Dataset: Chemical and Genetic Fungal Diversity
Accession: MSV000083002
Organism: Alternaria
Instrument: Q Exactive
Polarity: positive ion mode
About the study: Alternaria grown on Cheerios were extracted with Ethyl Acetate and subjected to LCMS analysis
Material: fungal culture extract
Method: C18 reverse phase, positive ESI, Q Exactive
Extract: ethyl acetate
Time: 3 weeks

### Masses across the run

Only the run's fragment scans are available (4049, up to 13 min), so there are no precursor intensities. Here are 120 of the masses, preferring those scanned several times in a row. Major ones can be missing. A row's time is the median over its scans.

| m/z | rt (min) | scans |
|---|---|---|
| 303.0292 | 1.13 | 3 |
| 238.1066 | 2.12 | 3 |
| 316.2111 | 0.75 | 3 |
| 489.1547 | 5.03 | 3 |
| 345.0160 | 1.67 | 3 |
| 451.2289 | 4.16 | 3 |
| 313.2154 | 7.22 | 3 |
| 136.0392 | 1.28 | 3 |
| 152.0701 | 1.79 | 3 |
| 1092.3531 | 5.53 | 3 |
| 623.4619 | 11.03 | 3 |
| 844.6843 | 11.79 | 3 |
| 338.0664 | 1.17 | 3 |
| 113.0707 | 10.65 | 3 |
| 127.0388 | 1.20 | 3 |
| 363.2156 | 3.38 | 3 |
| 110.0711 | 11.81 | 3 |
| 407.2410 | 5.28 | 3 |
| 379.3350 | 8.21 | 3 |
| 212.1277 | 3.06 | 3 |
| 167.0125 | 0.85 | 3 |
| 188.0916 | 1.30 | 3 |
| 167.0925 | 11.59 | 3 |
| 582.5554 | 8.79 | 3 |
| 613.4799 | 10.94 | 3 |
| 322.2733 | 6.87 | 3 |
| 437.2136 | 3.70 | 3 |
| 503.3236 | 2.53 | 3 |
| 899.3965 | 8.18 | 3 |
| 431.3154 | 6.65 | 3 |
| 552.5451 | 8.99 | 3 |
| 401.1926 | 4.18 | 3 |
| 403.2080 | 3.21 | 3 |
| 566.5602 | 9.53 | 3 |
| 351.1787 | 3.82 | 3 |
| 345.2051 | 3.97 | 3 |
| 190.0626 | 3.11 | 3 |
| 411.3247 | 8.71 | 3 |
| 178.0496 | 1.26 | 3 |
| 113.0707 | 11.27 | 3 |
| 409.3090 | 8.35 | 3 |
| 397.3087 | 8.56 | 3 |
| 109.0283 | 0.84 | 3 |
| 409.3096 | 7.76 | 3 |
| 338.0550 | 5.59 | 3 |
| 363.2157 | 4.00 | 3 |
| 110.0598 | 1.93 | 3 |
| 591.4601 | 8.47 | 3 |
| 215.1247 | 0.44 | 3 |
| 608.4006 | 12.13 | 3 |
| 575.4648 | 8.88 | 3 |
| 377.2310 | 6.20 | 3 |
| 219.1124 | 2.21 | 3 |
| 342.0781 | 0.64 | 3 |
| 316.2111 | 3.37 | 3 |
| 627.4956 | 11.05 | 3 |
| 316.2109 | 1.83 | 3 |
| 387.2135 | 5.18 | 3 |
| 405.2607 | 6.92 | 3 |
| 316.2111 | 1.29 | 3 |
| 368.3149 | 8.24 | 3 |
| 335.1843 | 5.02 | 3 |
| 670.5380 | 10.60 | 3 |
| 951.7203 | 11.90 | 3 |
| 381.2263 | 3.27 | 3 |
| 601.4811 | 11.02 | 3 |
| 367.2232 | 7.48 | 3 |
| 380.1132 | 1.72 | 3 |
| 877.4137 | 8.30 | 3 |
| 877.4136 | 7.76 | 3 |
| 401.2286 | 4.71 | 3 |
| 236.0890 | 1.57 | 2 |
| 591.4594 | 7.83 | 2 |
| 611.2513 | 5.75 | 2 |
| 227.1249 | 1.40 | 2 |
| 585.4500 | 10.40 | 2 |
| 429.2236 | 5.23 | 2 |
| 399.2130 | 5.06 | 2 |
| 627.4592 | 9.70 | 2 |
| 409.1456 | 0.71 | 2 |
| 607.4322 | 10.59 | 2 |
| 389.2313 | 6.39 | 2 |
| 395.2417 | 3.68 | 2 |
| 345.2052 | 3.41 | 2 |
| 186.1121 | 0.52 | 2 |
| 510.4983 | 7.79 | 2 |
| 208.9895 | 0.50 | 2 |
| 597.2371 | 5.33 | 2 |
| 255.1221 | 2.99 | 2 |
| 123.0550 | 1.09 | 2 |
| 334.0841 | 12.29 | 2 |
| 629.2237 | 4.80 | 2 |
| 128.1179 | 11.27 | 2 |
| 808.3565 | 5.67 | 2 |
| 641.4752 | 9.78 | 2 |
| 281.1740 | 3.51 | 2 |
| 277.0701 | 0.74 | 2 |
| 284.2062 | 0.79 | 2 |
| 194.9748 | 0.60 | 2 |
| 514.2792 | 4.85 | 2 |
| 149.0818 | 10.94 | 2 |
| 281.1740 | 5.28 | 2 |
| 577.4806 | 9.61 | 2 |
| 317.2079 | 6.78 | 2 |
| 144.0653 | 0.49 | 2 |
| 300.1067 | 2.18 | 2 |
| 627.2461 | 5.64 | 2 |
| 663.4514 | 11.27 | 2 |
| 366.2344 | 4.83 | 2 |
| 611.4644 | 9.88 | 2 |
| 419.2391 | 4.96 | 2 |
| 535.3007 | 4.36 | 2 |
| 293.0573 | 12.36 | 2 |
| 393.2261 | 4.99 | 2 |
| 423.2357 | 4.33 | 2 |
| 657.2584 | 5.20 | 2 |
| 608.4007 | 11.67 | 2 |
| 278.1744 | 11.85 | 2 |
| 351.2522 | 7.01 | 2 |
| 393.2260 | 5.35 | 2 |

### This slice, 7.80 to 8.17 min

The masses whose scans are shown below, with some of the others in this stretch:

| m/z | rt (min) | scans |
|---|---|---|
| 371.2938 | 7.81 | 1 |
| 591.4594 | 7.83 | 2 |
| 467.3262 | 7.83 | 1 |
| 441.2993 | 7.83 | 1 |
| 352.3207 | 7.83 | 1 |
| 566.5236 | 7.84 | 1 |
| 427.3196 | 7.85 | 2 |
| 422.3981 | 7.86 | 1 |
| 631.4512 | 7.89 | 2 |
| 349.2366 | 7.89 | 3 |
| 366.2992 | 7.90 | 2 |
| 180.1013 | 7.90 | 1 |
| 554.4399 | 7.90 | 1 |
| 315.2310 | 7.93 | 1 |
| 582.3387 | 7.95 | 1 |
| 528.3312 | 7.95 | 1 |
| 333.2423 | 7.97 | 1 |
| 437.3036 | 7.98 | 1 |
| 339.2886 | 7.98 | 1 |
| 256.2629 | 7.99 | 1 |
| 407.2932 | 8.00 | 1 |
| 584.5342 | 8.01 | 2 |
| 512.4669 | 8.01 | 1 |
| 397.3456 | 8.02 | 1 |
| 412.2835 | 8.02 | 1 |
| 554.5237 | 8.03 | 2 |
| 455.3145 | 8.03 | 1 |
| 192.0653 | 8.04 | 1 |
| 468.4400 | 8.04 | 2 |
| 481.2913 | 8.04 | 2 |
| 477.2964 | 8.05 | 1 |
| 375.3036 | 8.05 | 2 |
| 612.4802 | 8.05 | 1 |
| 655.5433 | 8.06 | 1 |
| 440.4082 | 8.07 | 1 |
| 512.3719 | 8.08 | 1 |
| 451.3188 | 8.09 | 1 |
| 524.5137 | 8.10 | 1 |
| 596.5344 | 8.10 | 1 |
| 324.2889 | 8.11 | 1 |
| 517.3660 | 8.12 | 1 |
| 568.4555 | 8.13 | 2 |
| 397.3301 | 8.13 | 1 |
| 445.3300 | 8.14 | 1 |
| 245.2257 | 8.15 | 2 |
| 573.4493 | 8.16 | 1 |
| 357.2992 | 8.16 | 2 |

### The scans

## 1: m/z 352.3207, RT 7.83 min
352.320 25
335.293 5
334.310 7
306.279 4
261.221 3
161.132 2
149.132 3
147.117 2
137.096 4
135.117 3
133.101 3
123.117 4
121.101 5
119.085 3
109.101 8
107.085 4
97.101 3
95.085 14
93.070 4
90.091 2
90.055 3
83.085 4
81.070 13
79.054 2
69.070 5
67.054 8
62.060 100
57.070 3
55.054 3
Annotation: Fragments are those of a N-acylethanolamine. Mass fits NAE 20:2, C22H41NO2, as [M+H]+.
Fragment ions:
m/z 62.060 C2H8NO+
m/z 67.054 C5H7+
m/z 69.070 C5H9+
m/z 81.070 C6H9+
m/z 83.085 C6H11+
m/z 95.085 C7H11+
m/z 109.101 C8H13+
m/z 123.117 C9H15+
m/z 334.310 C22H40NO+
m/z 335.293 C22H39O2+
m/z 352.320 C22H42NO2+ (precursor)

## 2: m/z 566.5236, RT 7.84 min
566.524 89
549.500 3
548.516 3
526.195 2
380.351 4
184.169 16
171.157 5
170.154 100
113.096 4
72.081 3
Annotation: Ion C34H68N3O3+, likely [M+H]+ of C34H67N3O3; structure open. Likely class: Fatty Acyls.
Fragment ions:
m/z 113.096 C7H13O+
m/z 170.154 C10H20NO+
m/z 184.169 C11H22NO+
m/z 380.351 C24H46NO2+
m/z 566.524 C34H68N3O3+ (precursor)

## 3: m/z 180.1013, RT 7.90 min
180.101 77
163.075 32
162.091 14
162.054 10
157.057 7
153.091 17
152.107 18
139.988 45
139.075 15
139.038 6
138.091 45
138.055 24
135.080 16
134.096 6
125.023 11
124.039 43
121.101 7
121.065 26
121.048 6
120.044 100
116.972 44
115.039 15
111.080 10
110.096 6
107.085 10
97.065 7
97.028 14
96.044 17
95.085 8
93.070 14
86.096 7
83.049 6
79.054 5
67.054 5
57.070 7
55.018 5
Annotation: Tentative composition C10H14NO2+.
Fragment ions:
m/z 55.018 C3H3O+
m/z 57.070 C4H9+
m/z 67.054 C5H7+
m/z 79.054 C6H7+
m/z 83.049 C5H7O+
m/z 93.070 C7H9+
m/z 95.085 C7H11+
m/z 96.044 C5H6NO+
m/z 97.028 C5H5O2+
m/z 97.065 C6H9O+
m/z 107.085 C8H11+
m/z 110.096 C7H12N+
m/z 111.080 C7H11O+
m/z 120.044 C7H6NO+
m/z 121.065 C8H9O+
m/z 124.039 C6H6NO2+
m/z 134.096 C9H12N+
m/z 135.080 C9H11O+
m/z 138.055 C7H8NO2+
m/z 138.091 C8H12NO+
m/z 139.075 C8H11O2+
m/z 152.107 C9H14NO+
m/z 153.091 C9H13O2+
m/z 162.091 C10H12NO+
m/z 163.075 C10H11O2+
m/z 180.101 C10H14NO2+ (precursor)

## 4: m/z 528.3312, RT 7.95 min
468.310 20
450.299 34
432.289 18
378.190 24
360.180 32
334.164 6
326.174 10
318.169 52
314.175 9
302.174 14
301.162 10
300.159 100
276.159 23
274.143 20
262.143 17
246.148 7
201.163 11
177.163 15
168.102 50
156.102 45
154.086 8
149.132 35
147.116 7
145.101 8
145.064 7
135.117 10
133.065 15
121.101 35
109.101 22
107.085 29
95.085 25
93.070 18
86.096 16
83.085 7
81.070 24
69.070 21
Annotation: Formula only (level 4): ion C31H46NO6+; adduct uncertain.
Fragment ions:
m/z 69.070 C5H9+
m/z 81.070 C6H9+
m/z 83.085 C6H11+
m/z 86.096 C5H12N+
m/z 93.070 C7H9+
m/z 95.085 C7H11+
m/z 107.085 C8H11+
m/z 109.101 C8H13+
m/z 133.065 C9H9O+
m/z 135.117 C10H15+
m/z 145.064 C10H9O+
m/z 145.101 C11H13+
m/z 147.116 C11H15+
m/z 149.132 C11H17+
m/z 154.086 C8H12NO2+
m/z 156.102 C8H14NO2+
m/z 168.102 C9H14NO2+
m/z 177.163 C13H21+
m/z 201.163 C15H21+
m/z 246.148 C15H20NO2+
m/z 262.143 C15H20NO3+
m/z 274.143 C16H20NO3+
m/z 276.159 C16H22NO3+
m/z 300.159 C18H22NO3+
m/z 302.174 C18H24NO3+
m/z 314.175 C19H24NO3+
m/z 318.169 C18H24NO4+
m/z 326.174 C20H24NO3+
m/z 334.164 C18H24NO5+
m/z 360.180 C20H26NO5+
m/z 378.190 C20H28NO6+
m/z 432.289 C29H38NO2+
m/z 450.299 C29H40NO3+
m/z 468.310 C29H42NO4+

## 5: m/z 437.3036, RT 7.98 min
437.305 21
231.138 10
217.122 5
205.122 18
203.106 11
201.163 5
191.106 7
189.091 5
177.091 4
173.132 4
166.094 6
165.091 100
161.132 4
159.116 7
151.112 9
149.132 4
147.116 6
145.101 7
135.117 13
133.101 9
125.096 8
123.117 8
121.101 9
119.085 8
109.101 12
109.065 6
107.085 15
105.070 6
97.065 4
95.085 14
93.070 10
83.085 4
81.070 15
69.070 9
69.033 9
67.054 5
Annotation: Ion formula C29H41O3+; adduct and structure open.
Fragment ions:
m/z 67.054 C5H7+
m/z 69.033 C4H5O+
m/z 69.070 C5H9+
m/z 81.070 C6H9+
m/z 83.085 C6H11+
m/z 93.070 C7H9+
m/z 95.085 C7H11+
m/z 105.070 C8H9+
m/z 107.085 C8H11+
m/z 109.065 C7H9O+
m/z 109.101 C8H13+
m/z 119.085 C9H11+
m/z 123.117 C9H15+
m/z 125.096 C8H13O+
m/z 133.101 C10H13+
m/z 135.117 C10H15+
m/z 145.101 C11H13+
m/z 147.116 C11H15+
m/z 151.112 C10H15O+
m/z 159.116 C12H15+
m/z 161.132 C12H17+
m/z 165.091 C10H13O2+
m/z 173.132 C13H17+
m/z 177.091 C11H13O2+
m/z 189.091 C12H13O2+
m/z 191.106 C12H15O2+
m/z 201.163 C15H21+
m/z 203.106 C13H15O2+
m/z 205.122 C13H17O2+
m/z 217.122 C14H17O2+
m/z 231.138 C15H19O2+
m/z 437.305 C29H41O3+ (precursor)

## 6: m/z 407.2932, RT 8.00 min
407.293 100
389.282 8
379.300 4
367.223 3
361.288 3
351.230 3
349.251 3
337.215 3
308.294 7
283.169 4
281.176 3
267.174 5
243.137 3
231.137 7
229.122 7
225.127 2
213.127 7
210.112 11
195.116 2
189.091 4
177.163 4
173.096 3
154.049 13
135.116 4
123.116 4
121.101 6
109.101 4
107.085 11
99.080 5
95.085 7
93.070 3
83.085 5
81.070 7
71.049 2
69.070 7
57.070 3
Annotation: Ion formula C28H39O2+; adduct and structure open. Likely class: Steroids and steroid derivatives. A better scan would help confirm this.
Fragment ions:
m/z 57.070 C4H9+
m/z 69.070 C5H9+
m/z 71.049 C4H7O+
m/z 81.070 C6H9+
m/z 83.085 C6H11+
m/z 93.070 C7H9+
m/z 95.085 C7H11+
m/z 99.080 C6H11O+
m/z 107.085 C8H11+
m/z 109.101 C8H13+
m/z 123.116 C9H15+
m/z 135.116 C10H15+
m/z 173.096 C12H13O+
m/z 177.163 C13H21+
m/z 189.091 C12H13O2+
m/z 195.116 C15H15+
m/z 213.127 C15H17O+
m/z 225.127 C16H17O+
m/z 229.122 C15H17O2+
m/z 231.137 C15H19O2+
m/z 243.137 C16H19O2+
m/z 267.174 C19H23O+
m/z 283.169 C19H23O2+
m/z 337.215 C23H29O2+
m/z 349.251 C25H33O+
m/z 351.230 C24H31O2+
m/z 361.288 C27H37+
m/z 379.300 C27H39O+
m/z 389.282 C28H37O+
m/z 407.293 C28H39O2+ (precursor)

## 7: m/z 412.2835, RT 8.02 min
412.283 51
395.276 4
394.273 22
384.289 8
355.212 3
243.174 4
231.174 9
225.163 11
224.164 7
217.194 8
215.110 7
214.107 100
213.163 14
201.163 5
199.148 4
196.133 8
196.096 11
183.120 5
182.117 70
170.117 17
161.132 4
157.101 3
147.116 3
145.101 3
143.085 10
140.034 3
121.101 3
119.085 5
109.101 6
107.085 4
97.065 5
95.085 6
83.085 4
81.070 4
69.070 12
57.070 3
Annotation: Ion formula C26H38NO3+; adduct and structure open. Likely class: Prenol lipids.
Fragment ions:
m/z 69.070 C5H9+
m/z 81.070 C6H9+
m/z 95.085 C7H11+
m/z 97.065 C6H9O+
m/z 109.101 C8H13+
m/z 119.085 C9H11+
m/z 143.085 C11H11+
m/z 161.132 C12H17+
m/z 170.117 C9H16NO2+
m/z 182.117 C10H16NO2+
m/z 196.096 C10H14NO3+
m/z 196.133 C11H18NO2+
m/z 201.163 C15H21+
m/z 213.163 C16H21+
m/z 217.194 C16H25+
m/z 224.164 C13H22NO2+
m/z 225.163 C17H21+
m/z 231.174 C16H23O+
m/z 384.289 C25H38NO2+
m/z 394.273 C26H36NO2+
m/z 412.283 C26H38NO3+ (precursor)

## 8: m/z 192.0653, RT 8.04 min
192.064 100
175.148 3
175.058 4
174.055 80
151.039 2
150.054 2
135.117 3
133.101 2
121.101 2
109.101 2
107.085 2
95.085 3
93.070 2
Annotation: Tentative composition C10H10NO3+. The call may need more than this one scan.
Fragment ions:
m/z 174.055 C10H8NO2+
m/z 192.064 C10H10NO3+ (precursor)

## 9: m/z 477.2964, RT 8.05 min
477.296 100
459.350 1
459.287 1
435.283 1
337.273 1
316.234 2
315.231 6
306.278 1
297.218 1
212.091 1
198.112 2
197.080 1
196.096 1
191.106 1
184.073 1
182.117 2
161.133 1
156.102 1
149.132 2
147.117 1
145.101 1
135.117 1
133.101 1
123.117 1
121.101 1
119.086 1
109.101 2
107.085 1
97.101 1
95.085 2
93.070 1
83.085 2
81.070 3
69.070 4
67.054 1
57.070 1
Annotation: Ion formula C29H42NaO4+; adduct and structure open. Another ion of the same compound would help confirm this.
Fragment ions:
m/z 57.070 C4H9+
m/z 67.054 C5H7+
m/z 69.070 C5H9+
m/z 81.070 C6H9+
m/z 83.085 C6H11+
m/z 93.070 C7H9+
m/z 95.085 C7H11+
m/z 97.101 C7H13+
m/z 107.085 C8H11+
m/z 109.101 C8H13+
m/z 119.086 C9H11+
m/z 123.117 C9H15+
m/z 133.101 C10H13+
m/z 135.117 C10H15+
m/z 145.101 C11H13+
m/z 147.117 C11H15+
m/z 149.132 C11H17+
m/z 161.133 C12H17+
m/z 191.106 C12H15O2+
m/z 197.080 C10H13O4+
m/z 297.218 C19H30NaO+
m/z 315.231 C21H31O2+
m/z 337.273 C21H37O3+
m/z 459.287 C29H40NaO3+
m/z 477.296 C29H42NaO4+ (precursor)

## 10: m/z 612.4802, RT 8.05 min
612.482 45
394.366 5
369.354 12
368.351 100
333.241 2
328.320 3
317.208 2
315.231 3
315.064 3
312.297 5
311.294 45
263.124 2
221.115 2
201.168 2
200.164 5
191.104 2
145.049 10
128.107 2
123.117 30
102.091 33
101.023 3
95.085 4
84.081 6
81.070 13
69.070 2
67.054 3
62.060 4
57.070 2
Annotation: Tentative composition C35H66NO7+.
Ranked candidates for C35H65NO7 [M+H]+:
CCCCCCCCCCCCCCCCCC(=O)OCCN1C(C)(C)CC(OC(=O)CCC(=O)OCCO)CC1(C)C (in silico), p=0.20
not listed, p=0.80
Fragment ions:
m/z 62.060 C2H8NO+
m/z 81.070 C6H9+
m/z 84.081 C5H10N+
m/z 95.085 C7H11+
m/z 102.091 C5H12NO+
m/z 123.117 C9H15+
m/z 145.049 C6H9O4+
m/z 200.164 C11H22NO2+
m/z 311.294 C20H39O2+
m/z 368.351 C23H46NO2+
m/z 394.366 C25H48NO2+
m/z 612.482 C35H66NO7+ (precursor)

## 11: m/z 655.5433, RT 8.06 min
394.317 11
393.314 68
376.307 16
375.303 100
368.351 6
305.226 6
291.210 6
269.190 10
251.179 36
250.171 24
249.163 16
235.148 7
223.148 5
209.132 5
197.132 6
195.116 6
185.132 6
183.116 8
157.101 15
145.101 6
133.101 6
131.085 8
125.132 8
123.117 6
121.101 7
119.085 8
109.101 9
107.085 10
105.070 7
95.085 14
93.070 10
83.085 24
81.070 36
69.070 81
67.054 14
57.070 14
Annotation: Ranked ion formulas (unconfirmed): C46H71O2+, score 0.75. If C46H71O2+: assigned product ions: 393.314 C28H41O+, 375.303 C28H39+, 305.226 C23H29+, 291.210 C22H27+, 269.190 C19H25O+, 251.179 C19H23+, 249.163 C19H21+, 235.148 C18H19+, 223.148 C17H19+, 209.132 C16H17+, 197.132 C15H17+, 195.116 C15H15+, 185.132 C14H17+, 183.116 C14H15+, 157.101 C12H13+, 145.101 C11H13+, 133.101 C10H13+, 131.085 C10H11+, 125.132 C9H17+, 123.117 C9H15+, 119.085 C9H11+, 109.101 C8H13+, 107.085 C8H11+, 105.070 C8H9+, 95.085 C7H11+, 93.070 C7H9+, 83.085 C6H11+, 81.070 C6H9+, 69.070 C5H9+, 67.054 C5H7+, 57.070 C4H9+. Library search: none.

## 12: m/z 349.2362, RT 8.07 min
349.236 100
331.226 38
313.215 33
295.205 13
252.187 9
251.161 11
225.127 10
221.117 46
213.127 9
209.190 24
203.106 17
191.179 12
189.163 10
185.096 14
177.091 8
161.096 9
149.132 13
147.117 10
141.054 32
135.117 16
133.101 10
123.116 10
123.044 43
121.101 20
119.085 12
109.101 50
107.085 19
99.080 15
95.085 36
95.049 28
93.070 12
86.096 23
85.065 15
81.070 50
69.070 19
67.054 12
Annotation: Neutral losses: H2O to 331.226, 2 H2O to 313.215, 3 H2O to 295.205. Fragments with one fitting formula: 149.132 C11H17+, 147.117 C11H15+, 141.054 C7H9O3+, 135.117 C10H15+, 133.101 C10H13+, 123.116 C9H15+, 123.044 C7H7O2+, 119.085 C9H11+, 109.101 C8H13+, 107.085 C8H11+, 99.080 C6H11O+, 95.085 C7H11+, 95.049 C6H7O+, 93.070 C7H9+, 86.096 C5H12N+, 85.065 C5H9O+, 81.070 C6H9+, 69.070 C5H9+, 67.054 C5H7+. No formula scored well. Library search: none.

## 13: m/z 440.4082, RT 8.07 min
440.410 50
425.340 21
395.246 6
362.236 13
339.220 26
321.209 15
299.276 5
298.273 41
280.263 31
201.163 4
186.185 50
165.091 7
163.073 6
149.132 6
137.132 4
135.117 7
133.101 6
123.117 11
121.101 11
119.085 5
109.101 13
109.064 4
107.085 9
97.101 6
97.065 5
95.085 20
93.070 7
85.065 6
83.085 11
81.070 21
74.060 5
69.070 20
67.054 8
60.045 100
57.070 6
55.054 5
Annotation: Tentative composition C27H54NO3+.
Fragment ions:
m/z 55.054 C4H7+
m/z 57.070 C4H9+
m/z 60.045 C2H6NO+
m/z 67.054 C5H7+
m/z 69.070 C5H9+
m/z 74.060 C3H8NO+
m/z 81.070 C6H9+
m/z 83.085 C6H11+
m/z 85.065 C5H9O+
m/z 93.070 C7H9+
m/z 95.085 C7H11+
m/z 97.065 C6H9O+
m/z 97.101 C7H13+
m/z 107.085 C8H11+
m/z 109.064 C7H9O+
m/z 109.101 C8H13+
m/z 119.085 C9H11+
m/z 123.117 C9H15+
m/z 133.101 C10H13+
m/z 135.117 C10H15+
m/z 137.132 C10H17+
m/z 149.132 C11H17+
m/z 165.091 C10H13O2+
m/z 186.185 C11H24NO+
m/z 201.163 C15H21+
m/z 280.263 C18H34NO+
m/z 298.273 C18H36NO2+
m/z 440.410 C27H54NO3+ (precursor)

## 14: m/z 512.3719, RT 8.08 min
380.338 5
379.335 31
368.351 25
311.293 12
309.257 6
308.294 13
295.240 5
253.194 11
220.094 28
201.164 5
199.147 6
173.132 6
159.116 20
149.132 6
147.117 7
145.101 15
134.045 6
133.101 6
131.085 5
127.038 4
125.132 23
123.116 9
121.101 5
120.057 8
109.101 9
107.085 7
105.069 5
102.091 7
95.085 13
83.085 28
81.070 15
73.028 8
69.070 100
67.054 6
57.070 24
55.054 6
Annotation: Tentative composition C32H50NO4+.
Ranked candidates for C32H49NO4 [M+H]+:
1-(ergostan-3beta-yl)-aspartate, CC(C)C(C)C=CC(C)C1CCC2C3=CC=C4CC(OC(=O)C(N)CC(=O)O)CCC4(C)C3CCC21C, p=0.41
not listed, p=0.59
Fragment ions:
m/z 55.054 C4H7+
m/z 57.070 C4H9+
m/z 67.054 C5H7+
m/z 69.070 C5H9+
m/z 73.028 C3H5O2+
m/z 81.070 C6H9+
m/z 83.085 C6H11+
m/z 95.085 C7H11+
m/z 102.091 C5H12NO+
m/z 105.069 C8H9+
m/z 107.085 C8H11+
m/z 109.101 C8H13+
m/z 123.116 C9H15+
m/z 125.132 C9H17+
m/z 127.038 C6H7O3+
m/z 131.085 C10H11+
m/z 133.101 C10H13+
m/z 134.045 C4H8NO4+
m/z 145.101 C11H13+
m/z 147.117 C11H15+
m/z 149.132 C11H17+
m/z 159.116 C12H15+
m/z 173.132 C13H17+
m/z 199.147 C15H19+
m/z 201.164 C15H21+
m/z 253.194 C19H25+
m/z 308.294 C20H38NO+
m/z 309.257 C23H33+
m/z 311.293 C20H39O2+
m/z 379.335 C28H43+

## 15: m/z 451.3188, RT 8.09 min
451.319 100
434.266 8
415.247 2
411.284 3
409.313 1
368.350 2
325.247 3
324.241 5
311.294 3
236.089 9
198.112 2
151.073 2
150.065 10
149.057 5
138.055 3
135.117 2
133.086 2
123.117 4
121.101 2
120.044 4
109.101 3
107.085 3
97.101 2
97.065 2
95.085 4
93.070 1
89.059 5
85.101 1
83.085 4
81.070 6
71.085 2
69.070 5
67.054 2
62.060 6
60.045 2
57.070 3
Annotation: Tentative composition C28H44NaO3+. A better scan would help confirm this.
Fragment ions:
m/z 57.070 C4H9+
m/z 67.054 C5H7+
m/z 69.070 C5H9+
m/z 71.085 C5H11+
m/z 81.070 C6H9+
m/z 83.085 C6H11+
m/z 85.101 C6H13+
m/z 93.070 C7H9+
m/z 95.085 C7H11+
m/z 97.065 C6H9O+
m/z 97.101 C7H13+
m/z 107.085 C8H11+
m/z 109.101 C8H13+
m/z 123.117 C9H15+
m/z 135.117 C10H15+
m/z 149.057 C7H10NaO2+
m/z 151.073 C7H12NaO2+
m/z 311.294 C20H39O2+
m/z 324.241 C21H33NaO+•
m/z 451.319 C28H44NaO3+ (precursor)

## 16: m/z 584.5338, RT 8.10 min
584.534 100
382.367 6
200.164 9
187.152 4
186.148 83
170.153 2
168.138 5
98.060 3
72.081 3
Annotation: Fragments with one fitting formula: 168.138 C10H18NO+. Ranked ion formulas (unconfirmed): C34H70N3O4+, score 0.10. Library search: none.

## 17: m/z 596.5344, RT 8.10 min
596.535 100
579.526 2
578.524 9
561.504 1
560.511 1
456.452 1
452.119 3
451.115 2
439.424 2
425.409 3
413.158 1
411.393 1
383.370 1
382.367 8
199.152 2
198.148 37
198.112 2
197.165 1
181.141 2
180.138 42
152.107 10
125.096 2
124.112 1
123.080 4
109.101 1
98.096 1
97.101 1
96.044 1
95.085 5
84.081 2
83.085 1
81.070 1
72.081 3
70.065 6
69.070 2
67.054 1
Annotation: Neutral losses: H2O to 578.524. Fragments with one fitting formula: 152.107 C9H14NO+, 123.080 C8H11O+, 95.085 C7H11+, 84.081 C5H10N+, 72.081 C4H10N+, 70.065 C4H8N+. Ranked ion formulas (unconfirmed): C35H70N3O4+, score 0.48. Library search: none.

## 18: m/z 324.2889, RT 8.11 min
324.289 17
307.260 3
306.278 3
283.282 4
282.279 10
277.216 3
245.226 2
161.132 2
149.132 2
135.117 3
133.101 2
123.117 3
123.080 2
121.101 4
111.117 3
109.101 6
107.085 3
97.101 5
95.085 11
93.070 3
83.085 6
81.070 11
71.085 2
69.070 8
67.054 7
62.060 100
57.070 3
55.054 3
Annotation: Tentatively the lipid NAE 18:2 (C20H37NO2, [M+H]+).
Fragment ions:
m/z 62.060 C2H8NO+
m/z 67.054 C5H7+
m/z 69.070 C5H9+
m/z 81.070 C6H9+
m/z 83.085 C6H11+
m/z 95.085 C7H11+
m/z 97.101 C7H13+
m/z 109.101 C8H13+
m/z 282.279 C18H36NO+
m/z 324.289 C20H38NO2+ (precursor)

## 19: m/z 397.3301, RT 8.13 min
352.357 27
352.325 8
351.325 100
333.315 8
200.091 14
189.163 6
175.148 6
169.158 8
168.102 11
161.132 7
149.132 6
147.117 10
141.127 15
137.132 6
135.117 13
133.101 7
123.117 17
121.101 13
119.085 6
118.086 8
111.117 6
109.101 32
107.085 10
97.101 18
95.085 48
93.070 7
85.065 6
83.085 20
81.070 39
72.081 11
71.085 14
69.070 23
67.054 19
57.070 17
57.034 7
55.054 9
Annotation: Tentative composition C24H45O4+.
Fragment ions:
m/z 55.054 C4H7+
m/z 57.034 C3H5O+
m/z 57.070 C4H9+
m/z 67.054 C5H7+
m/z 69.070 C5H9+
m/z 71.085 C5H11+
m/z 81.070 C6H9+
m/z 83.085 C6H11+
m/z 85.065 C5H9O+
m/z 93.070 C7H9+
m/z 95.085 C7H11+
m/z 97.101 C7H13+
m/z 107.085 C8H11+
m/z 109.101 C8H13+
m/z 111.117 C8H15+
m/z 119.085 C9H11+
m/z 123.117 C9H15+
m/z 133.101 C10H13+
m/z 135.117 C10H15+
m/z 137.132 C10H17+
m/z 141.127 C9H17O+
m/z 147.117 C11H15+
m/z 149.132 C11H17+
m/z 161.132 C12H17+
m/z 169.158 C11H21O+
m/z 175.148 C13H19+
m/z 189.163 C14H21+
m/z 333.315 C23H41O+
m/z 351.325 C23H43O2+

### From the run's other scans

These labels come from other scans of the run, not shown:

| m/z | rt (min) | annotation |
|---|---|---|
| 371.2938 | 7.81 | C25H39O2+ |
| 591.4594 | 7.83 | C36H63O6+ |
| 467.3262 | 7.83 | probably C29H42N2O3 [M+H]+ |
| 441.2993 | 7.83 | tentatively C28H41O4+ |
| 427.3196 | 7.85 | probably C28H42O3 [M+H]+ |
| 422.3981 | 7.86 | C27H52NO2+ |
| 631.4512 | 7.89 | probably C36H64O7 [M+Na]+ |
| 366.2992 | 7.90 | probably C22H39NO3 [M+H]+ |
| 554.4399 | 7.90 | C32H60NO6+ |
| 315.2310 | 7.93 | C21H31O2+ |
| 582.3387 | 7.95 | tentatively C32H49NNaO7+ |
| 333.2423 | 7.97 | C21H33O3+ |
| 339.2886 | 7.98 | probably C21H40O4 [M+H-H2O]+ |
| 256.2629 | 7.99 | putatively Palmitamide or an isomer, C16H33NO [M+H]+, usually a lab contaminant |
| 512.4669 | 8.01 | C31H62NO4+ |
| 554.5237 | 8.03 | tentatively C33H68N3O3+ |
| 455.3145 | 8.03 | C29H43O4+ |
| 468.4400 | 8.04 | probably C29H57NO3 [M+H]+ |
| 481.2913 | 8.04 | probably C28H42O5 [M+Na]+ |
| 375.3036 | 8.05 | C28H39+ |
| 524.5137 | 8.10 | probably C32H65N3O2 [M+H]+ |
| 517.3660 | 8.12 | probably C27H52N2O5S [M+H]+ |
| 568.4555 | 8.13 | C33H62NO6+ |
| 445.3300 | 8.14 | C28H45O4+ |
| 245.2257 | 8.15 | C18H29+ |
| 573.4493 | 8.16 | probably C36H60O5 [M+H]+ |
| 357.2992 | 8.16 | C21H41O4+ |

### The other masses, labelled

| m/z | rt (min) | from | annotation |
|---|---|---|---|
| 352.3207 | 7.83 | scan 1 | NAE 20:2, C22H41NO2 [M+H]+ |
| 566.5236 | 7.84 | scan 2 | probably C34H67N3O3 [M+H]+ |
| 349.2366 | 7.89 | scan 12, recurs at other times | unassigned (perhaps background, or a peak's tail) |
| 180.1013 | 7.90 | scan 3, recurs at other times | tentatively C10H14NO2+ (perhaps background, or a peak's tail) |
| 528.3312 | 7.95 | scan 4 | C31H46NO6+ |
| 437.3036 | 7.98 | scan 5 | C29H41O3+ |
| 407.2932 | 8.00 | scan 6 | probably C28H39O2+ |
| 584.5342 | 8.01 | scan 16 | unassigned |
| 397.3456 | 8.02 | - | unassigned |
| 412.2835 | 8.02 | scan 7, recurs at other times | C26H38NO3+ (perhaps background, or a peak's tail) |
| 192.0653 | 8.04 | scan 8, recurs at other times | tentatively C10H10NO3+ (perhaps background, or a peak's tail) |
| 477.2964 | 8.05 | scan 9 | probably C29H42NaO4+ |
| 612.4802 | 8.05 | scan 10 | tentatively C35H66NO7+ |
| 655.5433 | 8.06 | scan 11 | unassigned |
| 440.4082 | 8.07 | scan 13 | tentatively C27H54NO3+ |
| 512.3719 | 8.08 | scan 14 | tentatively C32H50NO4+ |
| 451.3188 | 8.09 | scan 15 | tentatively C28H44NaO3+ |
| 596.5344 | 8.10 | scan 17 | unassigned |
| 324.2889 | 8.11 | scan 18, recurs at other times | tentatively NAE 18:2, C20H37NO2 [M+H]+ (perhaps background, or a peak's tail) |
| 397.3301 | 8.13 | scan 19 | tentatively C24H45O4+ |